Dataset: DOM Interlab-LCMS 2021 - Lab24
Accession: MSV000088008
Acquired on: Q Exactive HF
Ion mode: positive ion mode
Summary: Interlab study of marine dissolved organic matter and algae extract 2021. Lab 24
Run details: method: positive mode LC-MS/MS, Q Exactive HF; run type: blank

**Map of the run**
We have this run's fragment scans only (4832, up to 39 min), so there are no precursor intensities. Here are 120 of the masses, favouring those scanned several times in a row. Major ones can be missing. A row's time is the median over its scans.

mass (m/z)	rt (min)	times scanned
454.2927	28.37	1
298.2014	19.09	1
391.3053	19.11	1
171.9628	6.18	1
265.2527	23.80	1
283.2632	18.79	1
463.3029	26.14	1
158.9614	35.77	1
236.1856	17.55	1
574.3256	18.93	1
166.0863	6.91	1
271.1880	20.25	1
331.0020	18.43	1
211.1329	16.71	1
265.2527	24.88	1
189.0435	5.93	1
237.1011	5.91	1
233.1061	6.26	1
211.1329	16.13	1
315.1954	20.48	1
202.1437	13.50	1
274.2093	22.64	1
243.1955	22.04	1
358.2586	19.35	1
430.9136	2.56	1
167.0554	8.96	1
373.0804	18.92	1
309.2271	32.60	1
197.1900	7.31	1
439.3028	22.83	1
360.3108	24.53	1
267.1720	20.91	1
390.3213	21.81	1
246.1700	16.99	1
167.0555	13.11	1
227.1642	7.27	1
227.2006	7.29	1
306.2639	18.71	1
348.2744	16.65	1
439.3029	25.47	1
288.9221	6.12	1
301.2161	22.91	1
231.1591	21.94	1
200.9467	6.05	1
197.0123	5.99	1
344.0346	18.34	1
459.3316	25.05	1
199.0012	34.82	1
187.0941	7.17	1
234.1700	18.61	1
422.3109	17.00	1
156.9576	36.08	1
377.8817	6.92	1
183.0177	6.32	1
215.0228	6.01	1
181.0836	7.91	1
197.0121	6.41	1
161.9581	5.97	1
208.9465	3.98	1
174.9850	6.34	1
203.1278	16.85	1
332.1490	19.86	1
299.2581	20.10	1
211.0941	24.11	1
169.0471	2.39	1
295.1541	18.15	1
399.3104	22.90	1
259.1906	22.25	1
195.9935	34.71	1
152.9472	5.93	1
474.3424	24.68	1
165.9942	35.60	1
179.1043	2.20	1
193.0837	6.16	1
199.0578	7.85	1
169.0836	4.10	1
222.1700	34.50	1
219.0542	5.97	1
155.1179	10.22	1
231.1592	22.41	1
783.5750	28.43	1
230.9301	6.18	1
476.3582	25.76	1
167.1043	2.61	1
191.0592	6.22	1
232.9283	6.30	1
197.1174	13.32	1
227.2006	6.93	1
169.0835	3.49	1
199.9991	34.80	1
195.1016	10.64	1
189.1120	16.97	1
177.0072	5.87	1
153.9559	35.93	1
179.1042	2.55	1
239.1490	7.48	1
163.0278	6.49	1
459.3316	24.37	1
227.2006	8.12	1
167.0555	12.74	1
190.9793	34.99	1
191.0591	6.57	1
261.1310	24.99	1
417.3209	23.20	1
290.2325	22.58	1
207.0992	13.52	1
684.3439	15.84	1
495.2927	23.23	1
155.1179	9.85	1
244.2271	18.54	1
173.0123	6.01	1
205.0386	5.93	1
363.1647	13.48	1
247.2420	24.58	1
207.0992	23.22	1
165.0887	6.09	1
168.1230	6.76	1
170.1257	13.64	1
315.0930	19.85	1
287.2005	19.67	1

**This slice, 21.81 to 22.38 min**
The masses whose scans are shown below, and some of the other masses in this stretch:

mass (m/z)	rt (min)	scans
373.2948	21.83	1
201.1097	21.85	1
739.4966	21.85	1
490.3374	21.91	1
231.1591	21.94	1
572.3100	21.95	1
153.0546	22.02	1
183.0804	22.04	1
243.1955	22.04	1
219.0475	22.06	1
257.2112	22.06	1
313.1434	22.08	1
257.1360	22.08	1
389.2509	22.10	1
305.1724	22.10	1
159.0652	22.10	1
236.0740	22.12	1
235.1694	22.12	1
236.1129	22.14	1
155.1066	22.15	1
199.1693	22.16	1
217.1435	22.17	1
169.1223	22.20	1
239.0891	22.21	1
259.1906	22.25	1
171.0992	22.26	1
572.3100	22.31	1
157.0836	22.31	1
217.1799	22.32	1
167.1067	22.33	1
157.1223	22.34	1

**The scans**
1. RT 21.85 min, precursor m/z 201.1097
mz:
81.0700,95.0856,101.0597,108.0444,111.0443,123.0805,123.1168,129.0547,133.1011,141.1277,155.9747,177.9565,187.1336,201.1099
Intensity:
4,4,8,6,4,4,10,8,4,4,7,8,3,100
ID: Ion formula probably C8H18NaO4+. This spectrum alone may not be enough to confirm it.

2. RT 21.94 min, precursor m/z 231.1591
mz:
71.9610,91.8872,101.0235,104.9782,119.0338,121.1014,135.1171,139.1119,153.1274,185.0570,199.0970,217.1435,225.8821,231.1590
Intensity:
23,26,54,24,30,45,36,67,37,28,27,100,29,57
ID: Ion C12H23O4+, likely [M+H]+ of C12H22O4; structure open.
Possible structures for C12H22O4 [M+H]+ (probability): 15% Dibutyl succinate, CCCCOC(=O)CCC(=O)OCCCC | 4% 4-octoxy-4-oxobutanoic acid, CCCCCCCCOC(=O)CCC(=O)O | 81% something else
Annotated peaks: 101.0235: C4H5O3+ | 119.0338: C4H7O4+ | 121.1014: C9H13+ | 135.1171: C10H15+ | 139.1119: C9H15O+ | 153.1274: C10H17O+ | 217.1435: C11H21O4+ | 231.1590: C12H23O4+ precursor

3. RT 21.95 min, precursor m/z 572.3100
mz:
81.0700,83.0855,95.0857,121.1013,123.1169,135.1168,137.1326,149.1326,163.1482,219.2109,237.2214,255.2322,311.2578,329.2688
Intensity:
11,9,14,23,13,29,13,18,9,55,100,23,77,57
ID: Likely the lipid SQMG 16:1 (C25H46O11S, [M+NH4]+).
Annotated peaks: 81.0700: C6H9+ | 83.0855: C6H11+ | 95.0857: C7H11+ | 121.1013: C9H13+ | 123.1169: C9H15+ | 135.1168: C10H15+ | 137.1326: C10H17+ | 149.1326: C11H17+ | 163.1482: C12H19+ | 219.2109: C16H27+ | 237.2214: C16H29O+ | 255.2322: C16H31O2+ | 311.2578: C19H35O3+ | 329.2688: C19H37O4+

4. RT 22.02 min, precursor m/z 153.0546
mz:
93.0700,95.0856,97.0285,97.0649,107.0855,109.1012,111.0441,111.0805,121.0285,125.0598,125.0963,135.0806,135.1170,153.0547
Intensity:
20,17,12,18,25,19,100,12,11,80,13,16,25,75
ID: Ion C8H9O3+, likely [M+H]+ of C8H8O3; structure open.
Annotated peaks: 97.0285: C5H5O2+ | 97.0649: C6H9O+ | 111.0441: C6H7O2+ | 121.0285: C7H5O2+ | 125.0598: C7H9O2+ | 153.0547: C8H9O3+ precursor

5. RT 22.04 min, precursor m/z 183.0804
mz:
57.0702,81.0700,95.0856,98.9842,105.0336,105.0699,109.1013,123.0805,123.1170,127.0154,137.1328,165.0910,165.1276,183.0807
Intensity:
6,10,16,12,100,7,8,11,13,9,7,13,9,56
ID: Ion C13H11O+, likely [M+H]+ of C13H10O; structure open.
Possible structures for C13H10O [M+H]+ (probability): 42% Benzophenone, O=C(c1ccccc1)c1ccccc1 | 58% something else
Annotated peaks: 105.0336: C7H5O+ | 183.0807: C13H11O+ precursor

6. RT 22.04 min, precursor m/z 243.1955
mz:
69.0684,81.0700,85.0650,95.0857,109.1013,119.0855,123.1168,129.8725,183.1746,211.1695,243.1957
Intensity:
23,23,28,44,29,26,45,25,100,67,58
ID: The ion is C14H27O3+.
Annotated peaks: 81.0700: C6H9+ | 85.0650: C5H9O+ | 95.0857: C7H11+ | 109.1013: C8H13+ | 119.0855: C9H11+ | 123.1168: C9H15+ | 183.1746: C12H23O+ | 211.1695: C13H23O2+ | 243.1957: C14H27O3+ precursor

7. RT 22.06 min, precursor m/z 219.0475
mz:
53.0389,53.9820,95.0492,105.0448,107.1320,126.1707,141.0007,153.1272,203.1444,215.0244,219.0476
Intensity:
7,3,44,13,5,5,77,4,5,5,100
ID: Likely Diphenylsulfone, O=S(=O)(c1ccccc1)c1ccccc1 (C12H10O2S, [M+H]+).
Possible structures for C12H10O2S [M+H]+ (probability): 89% Diphenylsulfone, O=S(=O)(c1ccccc1)c1ccccc1 | 11% something else
Annotated peaks: 53.0389: C4H5+ | 95.0492: C6H7O+ | 141.0007: C6H5O2S+ | 219.0476: C12H11O2S+ precursor

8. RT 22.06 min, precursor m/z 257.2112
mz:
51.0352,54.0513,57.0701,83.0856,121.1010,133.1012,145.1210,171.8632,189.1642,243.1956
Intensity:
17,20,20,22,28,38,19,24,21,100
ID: Ion formula probably C15H29O3+.
Annotated peaks: 57.0701: C4H9+ | 83.0856: C6H11+ | 121.1010: C9H13+ | 133.1012: C10H13+ | 189.1642: C14H21+ | 243.1956: C14H27O3+

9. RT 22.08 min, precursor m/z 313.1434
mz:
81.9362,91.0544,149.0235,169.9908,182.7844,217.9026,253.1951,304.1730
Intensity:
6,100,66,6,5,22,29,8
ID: [M+H]+ of C19H20O4; a weak lead is Benzyl butyl phthalate, CCCCOC(=O)c1ccccc1C(=O)OCc1ccccc1 or something close to it. Likely class: Benzene and substituted derivatives.
Annotated peaks: 91.0544: C7H7+ | 149.0235: C8H5O3+

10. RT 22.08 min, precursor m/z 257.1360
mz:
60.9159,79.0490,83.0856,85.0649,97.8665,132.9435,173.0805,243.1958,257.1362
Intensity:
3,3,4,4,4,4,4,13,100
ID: By mass alone: 85.0649 C5H9O+, 83.0856 C6H11+.

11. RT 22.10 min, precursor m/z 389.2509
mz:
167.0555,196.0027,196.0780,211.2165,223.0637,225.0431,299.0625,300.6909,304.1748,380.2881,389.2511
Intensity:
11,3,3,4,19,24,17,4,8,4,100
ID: Likely siloxane background ion.

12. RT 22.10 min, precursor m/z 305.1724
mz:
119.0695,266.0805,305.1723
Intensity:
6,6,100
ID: Ion formula probably C16H26NaO4+. This ion alone may not settle the call.
Annotated peaks: 119.0695: C5H11O3+ | 305.1723: C16H26NaO4+ precursor

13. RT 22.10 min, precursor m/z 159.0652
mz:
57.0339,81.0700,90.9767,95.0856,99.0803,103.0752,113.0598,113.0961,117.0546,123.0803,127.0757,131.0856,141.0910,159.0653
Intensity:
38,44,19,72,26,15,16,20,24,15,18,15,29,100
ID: The ion is C7H11O4+. Possibly formed in the source.
Annotated peaks: 57.0339: C3H5O+ | 81.0700: C6H9+ | 103.0752: C5H11O2+ | 113.0598: C6H9O2+ | 117.0546: C5H9O3+ | 159.0653: C7H11O4+ precursor

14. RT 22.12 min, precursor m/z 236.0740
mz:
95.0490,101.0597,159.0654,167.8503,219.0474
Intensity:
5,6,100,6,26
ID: Ion formula probably C12H14NO2S+. This ion alone may not settle the call. Some main peaks are unassigned, so the spectrum may be mixed.

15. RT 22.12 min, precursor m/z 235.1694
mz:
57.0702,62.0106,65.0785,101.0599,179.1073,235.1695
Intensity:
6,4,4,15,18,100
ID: Ion C15H23O2+, likely [M+H]+ of C15H22O2; structure open.
Possible structures for C15H22O2 [M+H]+ (probability): 30% 3,5-Ditert-butyl-4-hydroxybenzaldehyde, CC(C)(C)c1cc(C=O)cc(C(C)(C)C)c1O | 70% something else
Annotated peaks: 57.0702: C4H9+ | 101.0599: C5H9O2+ | 179.1073: C11H15O2+ | 235.1695: C15H23O2+ precursor

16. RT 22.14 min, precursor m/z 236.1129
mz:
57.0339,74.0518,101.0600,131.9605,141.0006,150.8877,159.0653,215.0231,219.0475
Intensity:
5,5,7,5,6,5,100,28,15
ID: Likely triacetin, CC(=O)OCC(COC(C)=O)OC(C)=O (C9H14O6, [M+NH4]+).
Possible structures for C9H14O6 [M+NH4]+ (probability): 78% triacetin, CC(=O)OCC(COC(C)=O)OC(C)=O | 8% 1,1-diacetyloxypropan-2-yl acetate, CC(=O)OC(C)C(OC(C)=O)OC(C)=O | 14% something else
Annotated peaks: 57.0339: C3H5O+ | 101.0600: C5H9O2+ | 159.0653: C7H11O4+

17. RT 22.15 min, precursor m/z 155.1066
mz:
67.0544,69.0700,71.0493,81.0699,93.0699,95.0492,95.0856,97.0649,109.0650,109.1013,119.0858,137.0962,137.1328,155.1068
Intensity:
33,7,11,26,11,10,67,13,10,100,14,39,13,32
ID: Ion C9H15O2+, likely [M+H]+ of C9H14O2; structure open.
Possible structures for C9H14O2 [M+H]+ (probability): 18% 5-pent-1-enyloxolan-2-one, CCCC=CC1CCC(=O)O1 | 82% something else
Annotated peaks: 67.0544: C5H7+ | 69.0700: C5H9+ | 71.0493: C4H7O+ | 81.0699: C6H9+ | 93.0699: C7H9+ | 95.0492: C6H7O+ | 95.0856: C7H11+ | 97.0649: C6H9O+ | 109.0650: C7H9O+ | 109.1013: C8H13+ | 119.0858: C9H11+ | 137.0962: C9H13O+ | 155.1068: C9H15O2+ precursor

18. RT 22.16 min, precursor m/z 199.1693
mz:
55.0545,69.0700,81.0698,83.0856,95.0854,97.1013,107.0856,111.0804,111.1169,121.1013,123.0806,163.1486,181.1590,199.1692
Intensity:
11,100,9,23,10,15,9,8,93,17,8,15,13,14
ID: Ion C12H23O2+, likely [M+H]+ of C12H22O2; structure open.
Annotated peaks: 55.0545: C4H7+ | 69.0700: C5H9+ | 81.0698: C6H9+ | 83.0856: C6H11+ | 95.0854: C7H11+ | 97.1013: C7H13+ | 107.0856: C8H11+ | 111.0804: C7H11O+ | 111.1169: C8H15+ | 121.1013: C9H13+ | 163.1486: C12H19+ | 181.1590: C12H21O+ | 199.1692: C12H23O2+ precursor

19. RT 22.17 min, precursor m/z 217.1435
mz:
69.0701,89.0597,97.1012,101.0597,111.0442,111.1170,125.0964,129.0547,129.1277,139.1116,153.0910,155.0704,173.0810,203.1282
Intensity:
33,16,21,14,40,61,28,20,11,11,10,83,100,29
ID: Ion C11H21O4+, likely [M+H]+ of C11H20O4; structure open.
Annotated peaks: 69.0701: C5H9+ | 89.0597: C4H9O2+ | 97.1012: C7H13+ | 101.0597: C5H9O2+ | 111.0442: C6H7O2+ | 111.1170: C8H15+ | 125.0964: C8H13O+ | 129.0547: C6H9O3+ | 129.1277: C8H17O+ | 139.1116: C9H15O+ | 153.0910: C9H13O2+ | 155.0704: C8H11O3+ | 173.0810: C8H13O4+ | 203.1282: C10H19O4+

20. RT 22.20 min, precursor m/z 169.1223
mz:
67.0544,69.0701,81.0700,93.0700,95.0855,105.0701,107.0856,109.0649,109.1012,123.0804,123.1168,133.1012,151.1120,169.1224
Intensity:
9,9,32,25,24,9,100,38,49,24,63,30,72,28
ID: Ion C10H17O2+, likely [M+H]+ of C10H16O2; structure open.
Annotated peaks: 67.0544: C5H7+ | 69.0701: C5H9+ | 81.0700: C6H9+ | 93.0700: C7H9+ | 95.0855: C7H11+ | 105.0701: C8H9+ | 107.0856: C8H11+ | 109.0649: C7H9O+ | 109.1012: C8H13+ | 123.0804: C8H11O+ | 123.1168: C9H15+ | 133.1012: C10H13+ | 151.1120: C10H15O+ | 169.1224: C10H17O2+ precursor

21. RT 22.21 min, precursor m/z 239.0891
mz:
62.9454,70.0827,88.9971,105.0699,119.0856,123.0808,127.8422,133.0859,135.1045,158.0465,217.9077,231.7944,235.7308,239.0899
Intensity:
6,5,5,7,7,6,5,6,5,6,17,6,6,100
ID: The ion is C10H16NaO5+. This ion alone may not settle the call.

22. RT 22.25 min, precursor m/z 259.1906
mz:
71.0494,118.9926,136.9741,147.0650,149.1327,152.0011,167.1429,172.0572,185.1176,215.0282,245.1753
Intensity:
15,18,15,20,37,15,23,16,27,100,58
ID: By mass alone: 167.1429 C11H19O+, 71.0494 C4H7O+.

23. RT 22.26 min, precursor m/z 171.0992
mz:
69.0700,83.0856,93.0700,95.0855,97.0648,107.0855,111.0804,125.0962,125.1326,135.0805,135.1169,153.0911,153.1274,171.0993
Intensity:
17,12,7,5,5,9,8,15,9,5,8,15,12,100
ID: By mass alone: 97.0648 C6H9O+.

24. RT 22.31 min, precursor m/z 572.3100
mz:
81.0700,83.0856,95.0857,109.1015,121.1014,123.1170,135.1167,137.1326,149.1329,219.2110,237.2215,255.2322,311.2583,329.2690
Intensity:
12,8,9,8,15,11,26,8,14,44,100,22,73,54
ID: Likely the lipid SQMG 16:1 (C25H46O11S, [M+NH4]+).
Annotated peaks: 81.0700: C6H9+ | 83.0856: C6H11+ | 95.0857: C7H11+ | 109.1015: C8H13+ | 121.1014: C9H13+ | 123.1170: C9H15+ | 135.1167: C10H15+ | 137.1326: C10H17+ | 149.1329: C11H17+ | 219.2110: C16H27+ | 237.2215: C16H29O+ | 255.2322: C16H31O2+ | 311.2583: C19H35O3+ | 329.2690: C19H37O4+

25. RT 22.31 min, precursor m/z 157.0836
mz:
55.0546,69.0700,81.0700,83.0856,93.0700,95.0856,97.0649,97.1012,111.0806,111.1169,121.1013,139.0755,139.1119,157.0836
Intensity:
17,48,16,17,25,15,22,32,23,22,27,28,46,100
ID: Ion C6H14NaO3+, likely [M+Na]+ of C6H14O3; structure open.

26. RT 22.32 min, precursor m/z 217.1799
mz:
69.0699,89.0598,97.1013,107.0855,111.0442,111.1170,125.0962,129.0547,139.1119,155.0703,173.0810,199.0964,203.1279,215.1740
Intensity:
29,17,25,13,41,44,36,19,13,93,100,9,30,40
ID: Ion C12H25O3+, likely [M+H]+ of C12H24O3; structure open.

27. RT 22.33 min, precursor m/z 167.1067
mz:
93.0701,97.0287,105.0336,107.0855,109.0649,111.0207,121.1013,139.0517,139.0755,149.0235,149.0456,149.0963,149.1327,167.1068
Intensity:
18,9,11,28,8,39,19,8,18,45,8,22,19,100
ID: Ion C10H15O2+, likely [M+H]+ of C10H14O2; structure open.
Annotated peaks: 93.0701: C7H9+ | 97.0287: C5H5O2+ | 105.0336: C7H5O+ | 107.0855: C8H11+ | 109.0649: C7H9O+ | 121.1013: C9H13+ | 139.0755: C8H11O2+ | 149.0963: C10H13O+ | 167.1068: C10H15O2+ precursor

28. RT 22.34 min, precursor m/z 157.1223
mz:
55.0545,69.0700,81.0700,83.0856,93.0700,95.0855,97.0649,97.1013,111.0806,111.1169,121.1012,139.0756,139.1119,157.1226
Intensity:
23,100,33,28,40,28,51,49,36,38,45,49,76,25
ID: Ion C9H17O2+, likely [M+H]+ of C9H16O2; structure open.
Annotated peaks: 55.0545: C4H7+ | 69.0700: C5H9+ | 81.0700: C6H9+ | 83.0856: C6H11+ | 93.0700: C7H9+ | 95.0855: C7H11+ | 97.0649: C6H9O+ | 97.1013: C7H13+ | 111.0806: C7H11O+ | 111.1169: C8H15+ | 121.1012: C9H13+ | 139.1119: C9H15O+ | 157.1226: C9H17O2+ precursor

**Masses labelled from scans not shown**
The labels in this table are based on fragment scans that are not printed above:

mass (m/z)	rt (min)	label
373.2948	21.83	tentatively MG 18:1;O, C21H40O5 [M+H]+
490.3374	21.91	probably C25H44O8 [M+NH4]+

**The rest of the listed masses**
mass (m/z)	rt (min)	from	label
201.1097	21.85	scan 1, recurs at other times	tentatively C8H18NaO4+ (perhaps background, or a peak's tail)
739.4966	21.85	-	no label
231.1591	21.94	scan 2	probably C12H22O4 [M+H]+
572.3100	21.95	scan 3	likely SQMG 16:1, C25H46O11S [M+NH4]+
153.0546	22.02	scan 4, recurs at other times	probably C8H8O3 [M+H]+ (perhaps background, or a peak's tail)
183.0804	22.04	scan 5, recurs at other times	probably C13H10O [M+H]+ (perhaps background, or a peak's tail)
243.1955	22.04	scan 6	C14H27O3+
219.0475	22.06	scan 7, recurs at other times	likely Diphenylsulfone, C12H10O2S [M+H]+, usually a lab contaminant (perhaps background, or a peak's tail)
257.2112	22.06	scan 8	tentatively C15H29O3+
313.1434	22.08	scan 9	tentatively Benzyl butyl phthalate or an isomer, C19H20O4 [M+H]+, usually a lab contaminant
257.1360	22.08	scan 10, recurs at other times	no label (perhaps background, or a peak's tail)
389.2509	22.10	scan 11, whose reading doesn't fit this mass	no label
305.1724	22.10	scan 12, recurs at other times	tentatively C16H26NaO4+ (perhaps background, or a peak's tail)
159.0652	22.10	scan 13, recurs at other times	C7H11O4+ (perhaps background, or a peak's tail)
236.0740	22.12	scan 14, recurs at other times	tentatively C12H14NO2S+ (the spectrum may be mixed) (perhaps background, or a peak's tail)
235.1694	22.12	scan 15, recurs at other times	probably C15H22O2 [M+H]+ (perhaps background, or a peak's tail)
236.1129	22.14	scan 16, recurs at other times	likely triacetin, C9H14O6 [M+NH4]+ (perhaps background, or a peak's tail)
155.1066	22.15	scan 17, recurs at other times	probably C9H14O2 [M+H]+ (perhaps background, or a peak's tail)
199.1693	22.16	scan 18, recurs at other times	probably C12H22O2 [M+H]+ (perhaps background, or a peak's tail)
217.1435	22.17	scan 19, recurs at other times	probably C11H20O4 [M+H]+ (perhaps background, or a peak's tail)
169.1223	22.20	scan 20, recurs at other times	probably C10H16O2 [M+H]+ (perhaps background, or a peak's tail)
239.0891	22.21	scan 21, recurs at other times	probably C10H16NaO5+ (perhaps background, or a peak's tail)
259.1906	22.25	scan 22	no label
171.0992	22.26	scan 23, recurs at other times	no label (perhaps background, or a peak's tail)
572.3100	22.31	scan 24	likely SQMG 16:1, C25H46O11S [M+NH4]+
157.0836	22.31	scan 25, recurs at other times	probably C6H14O3 [M+Na]+ (perhaps background, or a peak's tail)
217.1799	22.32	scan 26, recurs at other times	probably C12H24O3 [M+H]+ (perhaps background, or a peak's tail)
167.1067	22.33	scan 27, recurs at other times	probably C10H14O2 [M+H]+ (perhaps background, or a peak's tail)
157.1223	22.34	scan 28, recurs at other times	probably C9H16O2 [M+H]+ (perhaps background, or a peak's tail)